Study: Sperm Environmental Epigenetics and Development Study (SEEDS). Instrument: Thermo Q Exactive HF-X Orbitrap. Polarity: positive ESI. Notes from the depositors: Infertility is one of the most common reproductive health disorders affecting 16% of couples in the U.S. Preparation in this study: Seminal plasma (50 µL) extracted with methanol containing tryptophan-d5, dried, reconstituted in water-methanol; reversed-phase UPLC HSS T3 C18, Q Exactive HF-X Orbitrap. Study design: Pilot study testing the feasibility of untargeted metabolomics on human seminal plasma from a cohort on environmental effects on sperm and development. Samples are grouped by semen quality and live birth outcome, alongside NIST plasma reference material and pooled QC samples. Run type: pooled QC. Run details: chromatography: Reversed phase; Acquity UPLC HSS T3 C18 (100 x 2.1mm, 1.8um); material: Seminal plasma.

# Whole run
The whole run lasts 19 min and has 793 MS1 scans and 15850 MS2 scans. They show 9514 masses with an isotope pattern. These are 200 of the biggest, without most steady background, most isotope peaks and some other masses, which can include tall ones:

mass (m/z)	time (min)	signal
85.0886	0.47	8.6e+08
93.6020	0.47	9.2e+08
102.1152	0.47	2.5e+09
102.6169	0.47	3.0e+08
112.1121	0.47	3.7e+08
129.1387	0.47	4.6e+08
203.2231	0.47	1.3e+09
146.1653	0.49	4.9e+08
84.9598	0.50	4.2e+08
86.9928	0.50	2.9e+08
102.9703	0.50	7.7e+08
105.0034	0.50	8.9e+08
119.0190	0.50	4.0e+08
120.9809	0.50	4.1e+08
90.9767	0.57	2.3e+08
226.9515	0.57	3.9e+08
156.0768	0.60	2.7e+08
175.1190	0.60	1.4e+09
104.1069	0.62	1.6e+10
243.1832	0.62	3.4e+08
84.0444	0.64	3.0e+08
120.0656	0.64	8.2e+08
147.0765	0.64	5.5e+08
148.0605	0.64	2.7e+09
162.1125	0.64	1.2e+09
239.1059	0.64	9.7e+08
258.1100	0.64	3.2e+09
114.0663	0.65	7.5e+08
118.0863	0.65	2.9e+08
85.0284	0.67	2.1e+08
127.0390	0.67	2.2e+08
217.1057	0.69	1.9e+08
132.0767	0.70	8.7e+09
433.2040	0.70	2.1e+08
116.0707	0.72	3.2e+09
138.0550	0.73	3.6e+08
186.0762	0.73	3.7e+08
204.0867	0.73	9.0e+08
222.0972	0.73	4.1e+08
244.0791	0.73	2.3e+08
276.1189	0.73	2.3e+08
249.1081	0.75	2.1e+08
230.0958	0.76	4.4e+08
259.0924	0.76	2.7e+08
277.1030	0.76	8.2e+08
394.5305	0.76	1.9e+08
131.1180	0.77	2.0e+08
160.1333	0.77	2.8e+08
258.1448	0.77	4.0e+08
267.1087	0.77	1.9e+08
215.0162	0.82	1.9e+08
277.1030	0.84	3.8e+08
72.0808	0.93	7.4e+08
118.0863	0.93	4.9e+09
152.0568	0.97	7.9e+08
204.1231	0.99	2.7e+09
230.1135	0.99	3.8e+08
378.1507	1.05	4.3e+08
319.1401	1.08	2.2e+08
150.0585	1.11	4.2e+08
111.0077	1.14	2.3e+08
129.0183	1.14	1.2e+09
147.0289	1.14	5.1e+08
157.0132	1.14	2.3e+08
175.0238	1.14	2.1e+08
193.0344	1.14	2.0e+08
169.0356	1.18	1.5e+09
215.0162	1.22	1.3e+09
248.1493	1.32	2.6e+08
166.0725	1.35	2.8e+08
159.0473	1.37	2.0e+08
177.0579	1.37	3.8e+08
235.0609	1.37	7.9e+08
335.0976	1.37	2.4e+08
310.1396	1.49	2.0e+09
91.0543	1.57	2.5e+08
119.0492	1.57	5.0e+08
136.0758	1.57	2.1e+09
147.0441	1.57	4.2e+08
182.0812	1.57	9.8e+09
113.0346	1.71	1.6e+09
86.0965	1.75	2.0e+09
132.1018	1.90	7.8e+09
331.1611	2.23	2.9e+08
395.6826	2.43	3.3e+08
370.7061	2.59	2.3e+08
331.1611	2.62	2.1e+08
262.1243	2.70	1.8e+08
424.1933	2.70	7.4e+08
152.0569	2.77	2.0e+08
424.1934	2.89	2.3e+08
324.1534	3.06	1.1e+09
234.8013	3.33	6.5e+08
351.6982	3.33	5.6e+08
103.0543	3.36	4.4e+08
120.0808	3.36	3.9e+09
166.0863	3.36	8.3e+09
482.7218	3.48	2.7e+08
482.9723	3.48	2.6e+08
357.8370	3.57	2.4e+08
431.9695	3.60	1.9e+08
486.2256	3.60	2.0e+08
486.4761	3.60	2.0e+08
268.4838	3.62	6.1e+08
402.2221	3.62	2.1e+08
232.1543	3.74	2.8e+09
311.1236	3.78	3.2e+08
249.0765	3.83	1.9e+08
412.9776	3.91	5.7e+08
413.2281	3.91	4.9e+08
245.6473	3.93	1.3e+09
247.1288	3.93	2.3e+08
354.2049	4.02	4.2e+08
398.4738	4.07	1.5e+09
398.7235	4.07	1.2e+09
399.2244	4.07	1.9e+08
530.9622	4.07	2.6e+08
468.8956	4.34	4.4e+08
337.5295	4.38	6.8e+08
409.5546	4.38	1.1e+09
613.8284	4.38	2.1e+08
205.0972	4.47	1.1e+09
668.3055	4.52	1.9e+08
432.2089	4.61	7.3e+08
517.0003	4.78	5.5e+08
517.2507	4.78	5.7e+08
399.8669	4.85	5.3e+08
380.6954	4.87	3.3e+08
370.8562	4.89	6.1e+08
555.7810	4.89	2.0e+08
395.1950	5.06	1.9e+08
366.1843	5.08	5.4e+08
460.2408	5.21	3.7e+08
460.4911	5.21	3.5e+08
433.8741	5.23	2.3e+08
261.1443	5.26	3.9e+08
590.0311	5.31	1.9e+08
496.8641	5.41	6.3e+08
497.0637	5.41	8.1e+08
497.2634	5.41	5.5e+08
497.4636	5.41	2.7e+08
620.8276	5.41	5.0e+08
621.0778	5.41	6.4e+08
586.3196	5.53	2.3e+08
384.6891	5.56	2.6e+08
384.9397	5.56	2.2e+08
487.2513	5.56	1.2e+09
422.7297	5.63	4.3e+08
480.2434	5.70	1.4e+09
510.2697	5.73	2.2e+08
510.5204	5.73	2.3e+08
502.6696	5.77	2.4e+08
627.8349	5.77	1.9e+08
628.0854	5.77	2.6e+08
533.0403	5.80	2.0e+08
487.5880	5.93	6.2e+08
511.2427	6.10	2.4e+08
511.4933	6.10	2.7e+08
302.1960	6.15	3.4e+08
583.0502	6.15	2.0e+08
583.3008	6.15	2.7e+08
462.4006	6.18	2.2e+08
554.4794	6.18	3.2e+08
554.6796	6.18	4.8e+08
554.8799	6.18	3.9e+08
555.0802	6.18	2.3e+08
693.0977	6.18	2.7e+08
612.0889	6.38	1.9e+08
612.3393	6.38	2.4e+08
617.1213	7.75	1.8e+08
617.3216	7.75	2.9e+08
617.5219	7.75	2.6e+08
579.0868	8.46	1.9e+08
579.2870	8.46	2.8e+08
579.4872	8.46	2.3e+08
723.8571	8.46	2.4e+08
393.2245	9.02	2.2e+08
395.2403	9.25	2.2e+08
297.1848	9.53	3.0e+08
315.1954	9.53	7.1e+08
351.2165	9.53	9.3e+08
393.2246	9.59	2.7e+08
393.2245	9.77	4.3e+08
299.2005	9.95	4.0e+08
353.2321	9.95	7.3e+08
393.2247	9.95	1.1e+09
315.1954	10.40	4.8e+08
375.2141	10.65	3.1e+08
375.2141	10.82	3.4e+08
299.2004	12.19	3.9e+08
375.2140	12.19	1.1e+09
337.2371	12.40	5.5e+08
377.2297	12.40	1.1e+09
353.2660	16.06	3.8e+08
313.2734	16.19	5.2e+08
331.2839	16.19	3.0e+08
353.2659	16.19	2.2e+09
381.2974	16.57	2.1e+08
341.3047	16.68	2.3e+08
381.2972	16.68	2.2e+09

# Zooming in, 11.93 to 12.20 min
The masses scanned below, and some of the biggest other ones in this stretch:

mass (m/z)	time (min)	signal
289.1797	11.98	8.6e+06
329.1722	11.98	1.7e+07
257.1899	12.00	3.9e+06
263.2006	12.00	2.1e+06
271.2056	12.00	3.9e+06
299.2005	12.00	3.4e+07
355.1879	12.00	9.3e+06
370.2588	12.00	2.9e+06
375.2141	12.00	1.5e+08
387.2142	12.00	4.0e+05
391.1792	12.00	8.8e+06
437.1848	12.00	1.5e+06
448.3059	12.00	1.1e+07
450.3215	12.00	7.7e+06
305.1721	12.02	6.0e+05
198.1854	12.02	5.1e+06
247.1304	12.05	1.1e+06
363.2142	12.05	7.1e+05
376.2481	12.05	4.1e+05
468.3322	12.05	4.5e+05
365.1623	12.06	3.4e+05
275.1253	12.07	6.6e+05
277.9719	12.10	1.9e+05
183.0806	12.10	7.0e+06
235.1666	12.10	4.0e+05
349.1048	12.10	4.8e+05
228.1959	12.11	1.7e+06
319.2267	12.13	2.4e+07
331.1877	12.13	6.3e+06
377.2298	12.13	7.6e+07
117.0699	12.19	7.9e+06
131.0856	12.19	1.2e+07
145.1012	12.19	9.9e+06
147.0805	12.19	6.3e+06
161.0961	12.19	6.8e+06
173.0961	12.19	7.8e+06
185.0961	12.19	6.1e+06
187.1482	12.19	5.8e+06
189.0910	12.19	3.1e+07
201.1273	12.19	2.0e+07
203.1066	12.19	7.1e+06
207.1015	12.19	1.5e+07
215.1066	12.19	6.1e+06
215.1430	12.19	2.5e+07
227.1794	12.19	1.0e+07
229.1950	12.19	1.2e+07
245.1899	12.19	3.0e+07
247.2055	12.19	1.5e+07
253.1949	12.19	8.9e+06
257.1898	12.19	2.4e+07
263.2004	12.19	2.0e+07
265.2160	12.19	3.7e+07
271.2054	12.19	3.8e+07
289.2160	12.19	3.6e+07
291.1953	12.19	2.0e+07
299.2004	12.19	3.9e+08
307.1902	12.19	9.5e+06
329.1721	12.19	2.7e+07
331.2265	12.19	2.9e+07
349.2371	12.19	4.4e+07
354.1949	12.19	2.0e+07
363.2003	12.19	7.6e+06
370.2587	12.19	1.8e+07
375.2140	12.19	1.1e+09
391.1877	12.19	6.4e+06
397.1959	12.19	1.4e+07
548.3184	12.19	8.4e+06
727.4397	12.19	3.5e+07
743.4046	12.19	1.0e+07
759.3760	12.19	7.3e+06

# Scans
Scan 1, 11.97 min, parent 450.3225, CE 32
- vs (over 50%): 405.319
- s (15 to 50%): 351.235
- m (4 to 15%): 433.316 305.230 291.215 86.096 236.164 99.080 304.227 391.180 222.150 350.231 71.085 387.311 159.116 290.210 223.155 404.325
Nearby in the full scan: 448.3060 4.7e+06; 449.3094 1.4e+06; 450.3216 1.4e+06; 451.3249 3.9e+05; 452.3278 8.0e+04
Ion formula C26H44NO5+; adduct and structure open. A better scan would help confirm this. Some main peaks are unassigned, so the spectrum may be mixed.

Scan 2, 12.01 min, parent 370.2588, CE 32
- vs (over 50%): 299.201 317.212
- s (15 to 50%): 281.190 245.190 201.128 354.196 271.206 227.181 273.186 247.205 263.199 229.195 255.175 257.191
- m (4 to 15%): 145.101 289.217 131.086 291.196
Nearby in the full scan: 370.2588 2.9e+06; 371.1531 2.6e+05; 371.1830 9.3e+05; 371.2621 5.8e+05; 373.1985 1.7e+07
Likely Prostaglandin E2, CCCCCC(O)C=CC1C(O)CC(=O)C1CC=CCCCC(=O)O or a close isomer (C20H32O5, [M+NH4]+).
Annotated peaks: 131.086 = C10H11+; 145.101 = C11H13+; 201.128 = C14H17O+; 227.181 = C17H23+; 229.195 = C17H25+; 245.190 = C17H25O+; 255.175 = C18H23O+; 257.191 = C18H25O+; 271.206 = C19H27O+; 273.186 = C18H25O2+; 281.190 = C20H25O+; 289.217 = C19H29O2+; 291.196 = C18H27O3+; 299.201 = C20H27O2+; 317.212 = C20H29O3+
Possible structures for C20H32O5 [M+NH4]+ (probability): Prostaglandin E2, CCCCCC(O)C=CC1C(O)CC(=O)C1CC=CCCCC(=O)O 49%; CCCCCC=CCC1C(=O)CC(O)C1C=CC(O)CCCC(=O)O 9%; not listed 42%

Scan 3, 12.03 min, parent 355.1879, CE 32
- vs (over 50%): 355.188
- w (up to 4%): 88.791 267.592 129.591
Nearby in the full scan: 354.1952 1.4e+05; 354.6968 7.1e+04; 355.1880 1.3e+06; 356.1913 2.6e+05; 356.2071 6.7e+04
Best ion formula, uncertain: C20H28NaO4+. A better scan would help confirm this.

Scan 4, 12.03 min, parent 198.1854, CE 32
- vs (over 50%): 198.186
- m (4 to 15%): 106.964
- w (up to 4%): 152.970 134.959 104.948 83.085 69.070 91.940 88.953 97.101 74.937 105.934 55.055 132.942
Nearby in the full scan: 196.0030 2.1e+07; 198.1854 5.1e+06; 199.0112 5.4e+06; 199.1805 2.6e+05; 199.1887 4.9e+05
Best ion formula, uncertain: C12H24NO+.

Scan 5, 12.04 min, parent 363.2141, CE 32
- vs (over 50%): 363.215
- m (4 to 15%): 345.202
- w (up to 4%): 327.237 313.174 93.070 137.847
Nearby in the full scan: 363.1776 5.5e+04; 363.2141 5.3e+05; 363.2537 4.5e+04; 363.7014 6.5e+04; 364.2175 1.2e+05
Best ion formula, uncertain: C19H32NaO5+. This ion alone may not settle the call.

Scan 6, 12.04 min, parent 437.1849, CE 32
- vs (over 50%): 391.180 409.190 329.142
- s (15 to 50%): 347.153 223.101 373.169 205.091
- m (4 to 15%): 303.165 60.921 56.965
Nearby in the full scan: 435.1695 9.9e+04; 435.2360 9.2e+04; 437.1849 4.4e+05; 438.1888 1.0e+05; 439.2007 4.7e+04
Mass differences fit CO to 409.190, CH2O2 to 391.180, CH2O2 + H2O to 373.169. Formula candidates: C20H29N4O5S+ 0.27. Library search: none.

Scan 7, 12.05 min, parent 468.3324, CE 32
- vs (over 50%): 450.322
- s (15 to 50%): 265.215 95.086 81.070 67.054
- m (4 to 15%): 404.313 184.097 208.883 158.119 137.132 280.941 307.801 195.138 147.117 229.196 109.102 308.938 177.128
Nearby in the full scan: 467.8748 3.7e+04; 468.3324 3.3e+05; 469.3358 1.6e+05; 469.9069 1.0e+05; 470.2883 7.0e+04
Best ion formula, uncertain: C26H46NO6+.
Annotated peaks: 67.054 = C5H7+; 81.070 = C6H9+; 95.086 = C7H11+; 109.102 = C8H13+; 137.132 = C10H17+; 147.117 = C11H15+; 177.128 = C12H17O+; 184.097 = C9H14NO3+; 195.138 = C12H19O2+; 229.196 = C17H25+; 450.322 = C26H44NO5+

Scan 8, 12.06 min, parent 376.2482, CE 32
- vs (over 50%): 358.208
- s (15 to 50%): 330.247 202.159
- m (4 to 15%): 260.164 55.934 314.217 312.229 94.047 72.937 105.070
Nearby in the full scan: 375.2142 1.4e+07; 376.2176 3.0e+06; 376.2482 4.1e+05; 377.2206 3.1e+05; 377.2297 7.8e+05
Best ion formula, uncertain: C22H34NO4+. The spectrum may be mixed.

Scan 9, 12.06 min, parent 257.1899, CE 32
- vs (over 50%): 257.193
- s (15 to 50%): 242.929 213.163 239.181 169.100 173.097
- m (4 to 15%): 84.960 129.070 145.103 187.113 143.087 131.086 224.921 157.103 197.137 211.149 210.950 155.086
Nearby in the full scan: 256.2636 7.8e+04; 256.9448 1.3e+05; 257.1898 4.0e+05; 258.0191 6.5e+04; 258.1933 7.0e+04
Low-mass fragments fit 129.070 C10H9+. Formula: undetermined. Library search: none.

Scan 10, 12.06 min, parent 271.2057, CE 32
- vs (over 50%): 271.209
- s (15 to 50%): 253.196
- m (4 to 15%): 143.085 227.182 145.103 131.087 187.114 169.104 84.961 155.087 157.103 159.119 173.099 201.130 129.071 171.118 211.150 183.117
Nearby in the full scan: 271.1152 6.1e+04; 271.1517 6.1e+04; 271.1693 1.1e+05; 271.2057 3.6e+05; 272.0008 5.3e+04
Mass differences fit H2O to 253.196. Formula: undetermined. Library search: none.

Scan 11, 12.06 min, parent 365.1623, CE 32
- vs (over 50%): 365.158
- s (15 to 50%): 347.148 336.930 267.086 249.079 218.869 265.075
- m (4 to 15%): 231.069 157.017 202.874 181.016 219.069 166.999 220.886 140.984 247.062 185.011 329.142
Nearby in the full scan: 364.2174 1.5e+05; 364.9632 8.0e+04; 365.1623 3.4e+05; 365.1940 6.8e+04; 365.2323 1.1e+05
Likely metal adduct ion.

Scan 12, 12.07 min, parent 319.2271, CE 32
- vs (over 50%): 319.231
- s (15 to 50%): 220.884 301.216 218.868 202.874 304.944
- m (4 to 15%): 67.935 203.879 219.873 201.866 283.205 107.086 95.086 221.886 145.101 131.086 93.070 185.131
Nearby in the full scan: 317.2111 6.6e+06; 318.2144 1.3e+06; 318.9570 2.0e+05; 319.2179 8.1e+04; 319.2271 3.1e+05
Mass differences fit H2O to 301.216. Low-mass fragments fit 145.101 C11H13+, 131.086 C10H11+, 107.086 C8H11+, 95.086 C7H11+, 93.070 C7H9+. Formula: undetermined. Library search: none. The spectrum may be mixed.

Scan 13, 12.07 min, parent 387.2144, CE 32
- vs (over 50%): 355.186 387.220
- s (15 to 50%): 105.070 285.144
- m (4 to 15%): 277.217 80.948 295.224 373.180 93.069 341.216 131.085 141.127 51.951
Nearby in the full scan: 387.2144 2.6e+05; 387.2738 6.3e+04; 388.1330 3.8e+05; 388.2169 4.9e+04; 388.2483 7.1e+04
Low-mass fragments fit 131.085 C10H11+, 105.070 C8H9+, 93.069 C7H9+. Formula: undetermined. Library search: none.

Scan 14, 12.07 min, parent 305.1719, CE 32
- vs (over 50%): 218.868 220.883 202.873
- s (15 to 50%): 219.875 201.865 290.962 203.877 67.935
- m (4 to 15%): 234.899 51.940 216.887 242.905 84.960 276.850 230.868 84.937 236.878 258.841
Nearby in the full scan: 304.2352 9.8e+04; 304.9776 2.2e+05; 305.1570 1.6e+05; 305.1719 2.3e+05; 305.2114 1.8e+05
Best ion formula, uncertain: C16H26NaO4+. This ion alone may not settle the call. Some main peaks are unassigned, so the spectrum may be mixed. The spectrum may be mixed.

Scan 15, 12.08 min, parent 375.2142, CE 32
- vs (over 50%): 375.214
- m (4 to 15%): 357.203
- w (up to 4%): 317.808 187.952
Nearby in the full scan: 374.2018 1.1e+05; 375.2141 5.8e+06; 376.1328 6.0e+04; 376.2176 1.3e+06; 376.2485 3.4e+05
Appears at about the same time as scan 2, and the two masses fit one molecule, C20H32O5, as [M+NH4]+ there and [M+Na]+ here. [M+Na]+ of C20H32O5; a weak lead is Prostaglandin E2, CCCCCC(O)C=CC1C(O)CC(=O)C1CC=CCCCC(=O)O or something close to it. Class: Fatty Acyls.
Annotated peaks: 357.203 = C20H30NaO4+; 375.214 = precursor
Possible structures for C20H32O5 [M+Na]+ (probability): Prostaglandin E2, CCCCCC(O)C=CC1C(O)CC(=O)C1CC=CCCCC(=O)O 41%; PGI2, CCCCCC(O)C=CC1C(O)CC2OC(=CCCCC(=O)O)CC21 20%; PGD2 (LMFA03010004), CCCCCC(O)C=CC1C(=O)CC(O)C1CC=CCCCC(=O)O 8%; CCCCCC1C(=O)CC(O)C1C=CC(O)CC=CCCCC(=O)O 5%; Prostaglandin H2, CCCCCC(O)C=CC1C2CC(OO2)C1CC=CCCCC(=O)O 5%; not listed 21%

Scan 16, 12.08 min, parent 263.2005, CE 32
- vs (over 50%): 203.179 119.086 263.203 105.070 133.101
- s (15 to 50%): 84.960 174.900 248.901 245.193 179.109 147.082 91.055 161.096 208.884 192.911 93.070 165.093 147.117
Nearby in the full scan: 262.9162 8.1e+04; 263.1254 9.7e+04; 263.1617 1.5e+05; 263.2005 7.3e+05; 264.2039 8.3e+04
Mass differences fit C2H4O2 to 203.179. Low-mass fragments fit 147.117 C11H15+, 133.101 C10H13+, 119.086 C9H11+, 105.070 C8H9+, 93.070 C7H9+, 91.055 C7H7+. Often a marker: 91.055 (benzyl or tropylium); isomers are possible. Formula: undetermined. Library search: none.

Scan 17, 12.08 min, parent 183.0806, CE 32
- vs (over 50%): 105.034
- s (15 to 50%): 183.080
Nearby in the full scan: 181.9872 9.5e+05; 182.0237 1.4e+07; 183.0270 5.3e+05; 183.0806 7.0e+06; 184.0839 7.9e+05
Likely Benzophenone, O=C(c1ccccc1)c1ccccc1 (C13H10O, [M+H]+). Class: Benzene and substituted derivatives.
Annotated peaks: 105.034 = C7H5O+ benzoyl; 183.080 = precursor
Possible structures for C13H10O [M+H]+ (probability): Benzophenone, O=C(c1ccccc1)c1ccccc1 82%; 1-phenylhepta-3,5-diyn-1-one, CC#CC#CCC(=O)c1ccccc1 4%; not listed 14%

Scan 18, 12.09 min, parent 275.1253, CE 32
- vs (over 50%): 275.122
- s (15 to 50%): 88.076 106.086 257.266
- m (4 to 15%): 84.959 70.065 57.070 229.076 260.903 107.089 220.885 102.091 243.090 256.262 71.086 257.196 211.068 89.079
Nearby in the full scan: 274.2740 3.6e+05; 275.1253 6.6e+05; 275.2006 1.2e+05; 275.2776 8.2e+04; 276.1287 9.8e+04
Low-mass fragments fit 106.086 C4H12NO2+, 102.091 C5H12NO+, 88.076 C4H10NO+, 71.086 C5H11+, 70.065 C4H8N+, 57.070 C4H9+. Often a marker: 70.065 (proline immonium); isomers are possible. Formula: undetermined. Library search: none.

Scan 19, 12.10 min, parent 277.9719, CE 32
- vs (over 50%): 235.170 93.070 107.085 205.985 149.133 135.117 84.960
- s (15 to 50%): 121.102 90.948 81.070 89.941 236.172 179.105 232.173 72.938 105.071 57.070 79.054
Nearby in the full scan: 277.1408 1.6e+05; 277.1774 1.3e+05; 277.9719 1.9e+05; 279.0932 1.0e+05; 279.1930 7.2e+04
Likely inorganic or metal-containing ion. A better scan would help confirm this.

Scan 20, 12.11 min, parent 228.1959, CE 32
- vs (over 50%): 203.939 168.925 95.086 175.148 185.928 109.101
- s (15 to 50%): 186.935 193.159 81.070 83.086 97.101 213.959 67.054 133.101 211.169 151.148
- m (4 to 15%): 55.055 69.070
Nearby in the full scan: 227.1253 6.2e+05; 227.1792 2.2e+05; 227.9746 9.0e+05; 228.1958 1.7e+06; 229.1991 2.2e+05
Ion formula C13H26NO2+; adduct and structure open.
Annotated peaks: 55.055 = C4H7+; 67.054 = C5H7+; 69.070 = C5H9+; 81.070 = C6H9+; 83.086 = C6H11+; 95.086 = C7H11+; 97.101 = C7H13+; 109.101 = C8H13+; 133.101 = C10H13+; 151.148 = C11H19+; 175.148 = C13H19+; 193.159 = C13H21O+; 211.169 = C13H23O2+

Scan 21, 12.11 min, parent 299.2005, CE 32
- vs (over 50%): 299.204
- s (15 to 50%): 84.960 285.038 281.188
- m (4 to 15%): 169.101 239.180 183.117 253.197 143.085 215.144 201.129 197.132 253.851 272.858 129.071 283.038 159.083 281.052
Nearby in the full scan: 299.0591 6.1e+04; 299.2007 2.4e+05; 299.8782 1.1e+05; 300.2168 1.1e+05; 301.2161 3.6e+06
Mass differences fit C2H4O2 to 239.180. Low-mass fragments fit 169.101 C13H13+, 143.085 C11H11+. Formula: undetermined. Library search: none.

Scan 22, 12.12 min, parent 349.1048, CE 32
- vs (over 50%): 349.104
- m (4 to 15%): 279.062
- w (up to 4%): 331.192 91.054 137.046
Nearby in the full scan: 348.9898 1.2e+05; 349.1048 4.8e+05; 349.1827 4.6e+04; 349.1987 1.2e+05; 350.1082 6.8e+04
Likely formula C19H18O5 ([M+Na]+, ion C19H18NaO5+).
Annotated peaks: 91.054 = C7H7+; 279.062 = C15H12NaO4+; 349.104 = precursor
Possible structures for C19H18O5 [M+Na]+ (probability): Cc1ccc(C=C2Oc3c(ccc(OC(=O)C(C)C)c3C)C2=O)o1 21%; Cc1cc2oc(-c3ccco3)c(OC(=O)C(C)C)c(=O)c2cc1C 5%; COc1ccc2c(c1)c(=O)oc1c(C)c(OC(C)C(C)=O)ccc12 4%; Cc1c(-c2cc3ccccc3o2)oc(=O)c(C)c1OC(=O)C(C)C 4%; Cc1ccc(C=C2Oc3cc(OC(=O)C(C)C)cc(C)c3C2=O)o1 4%; not listed 62%

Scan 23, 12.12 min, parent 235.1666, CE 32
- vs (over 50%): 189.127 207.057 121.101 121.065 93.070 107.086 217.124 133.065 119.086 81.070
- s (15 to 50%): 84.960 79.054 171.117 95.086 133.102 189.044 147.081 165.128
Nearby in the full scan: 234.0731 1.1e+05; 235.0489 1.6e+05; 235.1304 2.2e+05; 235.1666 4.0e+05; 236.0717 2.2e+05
Low-mass fragments fit 165.128 C11H17O+, 95.086 C7H11+, 81.070 C6H9+. Formula: undetermined. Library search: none. The spectrum may be mixed.

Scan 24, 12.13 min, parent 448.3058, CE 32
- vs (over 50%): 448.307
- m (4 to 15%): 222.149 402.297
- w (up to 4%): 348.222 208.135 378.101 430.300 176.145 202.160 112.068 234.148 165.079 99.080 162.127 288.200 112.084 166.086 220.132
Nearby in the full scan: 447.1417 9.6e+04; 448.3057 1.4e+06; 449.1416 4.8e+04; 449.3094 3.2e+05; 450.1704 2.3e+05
Ion formula C26H42NO5+; adduct and structure open. A better scan would help confirm this.

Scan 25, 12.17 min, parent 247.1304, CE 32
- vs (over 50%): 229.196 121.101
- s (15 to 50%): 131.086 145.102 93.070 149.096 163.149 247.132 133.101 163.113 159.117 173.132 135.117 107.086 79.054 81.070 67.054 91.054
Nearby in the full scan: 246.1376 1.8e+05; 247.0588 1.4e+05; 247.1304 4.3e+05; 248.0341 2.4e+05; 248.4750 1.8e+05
Best ion formula, uncertain: C11H15N6O+. The call may need more than this one scan. The spectrum may be mixed.
Annotated peaks: 67.054 = C5H7+; 79.054 = C6H7+; 81.070 = C6H9+; 91.054 = C7H7+; 93.070 = C7H9+; 247.132 = precursor
Possible structures for C11H14N6O [M+H]+ (probability): Nc1nc(N)c2ncn(C3C=CC(CO)C3)c2n1 43%; C=C1C(CO)C1Cn1cnc2c(N)nc(N)nc21 4%; not listed 53%

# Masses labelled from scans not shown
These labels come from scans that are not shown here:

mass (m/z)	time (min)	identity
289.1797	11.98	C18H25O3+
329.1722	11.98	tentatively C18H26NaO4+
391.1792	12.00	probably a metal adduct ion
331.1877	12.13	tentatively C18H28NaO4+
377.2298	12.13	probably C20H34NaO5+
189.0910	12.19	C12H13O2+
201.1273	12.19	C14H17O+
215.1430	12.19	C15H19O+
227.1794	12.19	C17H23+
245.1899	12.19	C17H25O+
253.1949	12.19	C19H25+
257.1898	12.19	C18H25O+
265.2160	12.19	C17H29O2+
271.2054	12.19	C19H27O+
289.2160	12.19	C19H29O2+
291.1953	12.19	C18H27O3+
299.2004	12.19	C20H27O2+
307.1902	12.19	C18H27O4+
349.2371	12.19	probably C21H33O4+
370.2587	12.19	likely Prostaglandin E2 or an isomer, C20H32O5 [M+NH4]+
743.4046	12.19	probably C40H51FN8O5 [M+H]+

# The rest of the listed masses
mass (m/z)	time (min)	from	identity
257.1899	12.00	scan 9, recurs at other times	unlabelled (perhaps background, or a peak's tail)
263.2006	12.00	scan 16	unlabelled
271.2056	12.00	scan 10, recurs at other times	unlabelled (perhaps background, or a peak's tail)
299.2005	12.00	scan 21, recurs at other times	unlabelled (perhaps background, or a peak's tail)
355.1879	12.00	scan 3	tentatively C20H28NaO4+
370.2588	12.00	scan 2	likely Prostaglandin E2 or an isomer, C20H32O5 [M+NH4]+
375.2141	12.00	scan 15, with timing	probably [M+Na]+ of the molecule that gives 370.2588 (likely Prostaglandin E2 or an isomer)
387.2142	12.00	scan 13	unlabelled
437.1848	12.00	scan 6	unlabelled
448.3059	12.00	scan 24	probably C26H42NO5+
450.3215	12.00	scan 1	probably C26H44NO5+ (the spectrum may be mixed)
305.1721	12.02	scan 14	tentatively C16H26NaO4+ (the spectrum may be mixed)
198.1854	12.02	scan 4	tentatively C12H24NO+
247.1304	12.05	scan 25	tentatively C11H15N6O+ (the spectrum may be mixed)
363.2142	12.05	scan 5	tentatively C19H32NaO5+
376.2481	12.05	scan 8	tentatively C22H34NO4+ (the spectrum may be mixed)
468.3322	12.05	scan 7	tentatively C26H46NO6+
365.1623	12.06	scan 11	probably a metal adduct ion
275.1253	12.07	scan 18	unlabelled
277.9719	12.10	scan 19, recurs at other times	probably an inorganic or metal-containing ion (perhaps background, or a peak's tail)
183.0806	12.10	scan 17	likely Benzophenone, C13H10O [M+H]+, usually a lab contaminant
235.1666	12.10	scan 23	unlabelled
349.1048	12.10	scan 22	probably C19H18O5 [M+Na]+
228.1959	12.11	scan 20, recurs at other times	C13H26NO2+ (perhaps background, or a peak's tail)
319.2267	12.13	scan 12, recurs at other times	unlabelled (perhaps background, or a peak's tail)
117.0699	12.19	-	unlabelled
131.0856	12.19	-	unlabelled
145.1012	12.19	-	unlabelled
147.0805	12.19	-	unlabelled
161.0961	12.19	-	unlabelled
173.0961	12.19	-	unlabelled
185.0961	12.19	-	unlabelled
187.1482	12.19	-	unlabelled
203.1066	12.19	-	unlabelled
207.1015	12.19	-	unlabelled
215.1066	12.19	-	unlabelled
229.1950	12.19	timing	probably [M+H-2H2O]+ of the molecule that gives 265.2160 (C17H28O2)
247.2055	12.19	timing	probably [M+H-H2O]+ of the molecule that gives 265.2160 (C17H28O2)
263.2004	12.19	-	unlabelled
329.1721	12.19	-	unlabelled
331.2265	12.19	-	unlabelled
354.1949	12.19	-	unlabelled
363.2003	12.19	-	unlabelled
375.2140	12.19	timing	probably [M+Na]+ of the molecule that gives 370.2587 (likely Prostaglandin E2 or an isomer)
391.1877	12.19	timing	probably [M+K]+ of the molecule that gives 370.2587 (likely Prostaglandin E2 or an isomer)
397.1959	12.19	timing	probably [M+2Na-H]+ of the molecule that gives 370.2587 (likely Prostaglandin E2 or an isomer)
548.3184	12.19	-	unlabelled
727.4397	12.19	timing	probably [2M+Na]+ of the molecule that gives 370.2587 (likely Prostaglandin E2 or an isomer)
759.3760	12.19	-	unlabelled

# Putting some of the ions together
- At 12.00 min, 2 masses probably come from one molecule, likely Prostaglandin E2 or an isomer (C20H32O5): 370.2588 [M+NH4]+ and 375.2141 [M+Na]+.
- At 12.19 min, 5 masses probably come from one molecule, likely Prostaglandin E2 or an isomer (C20H32O5): 370.2587 [M+NH4]+, 375.2140 [M+Na]+, 391.1877 [M+K]+, 397.1959 [M+2Na-H]+ and 727.4397 [2M+Na]+.
- At 12.19 min, 3 masses probably come from one molecule, C17H28O2: 265.2160 [M+H]+, 247.2055 [M+H-H2O]+ and 229.1950 [M+H-2H2O]+.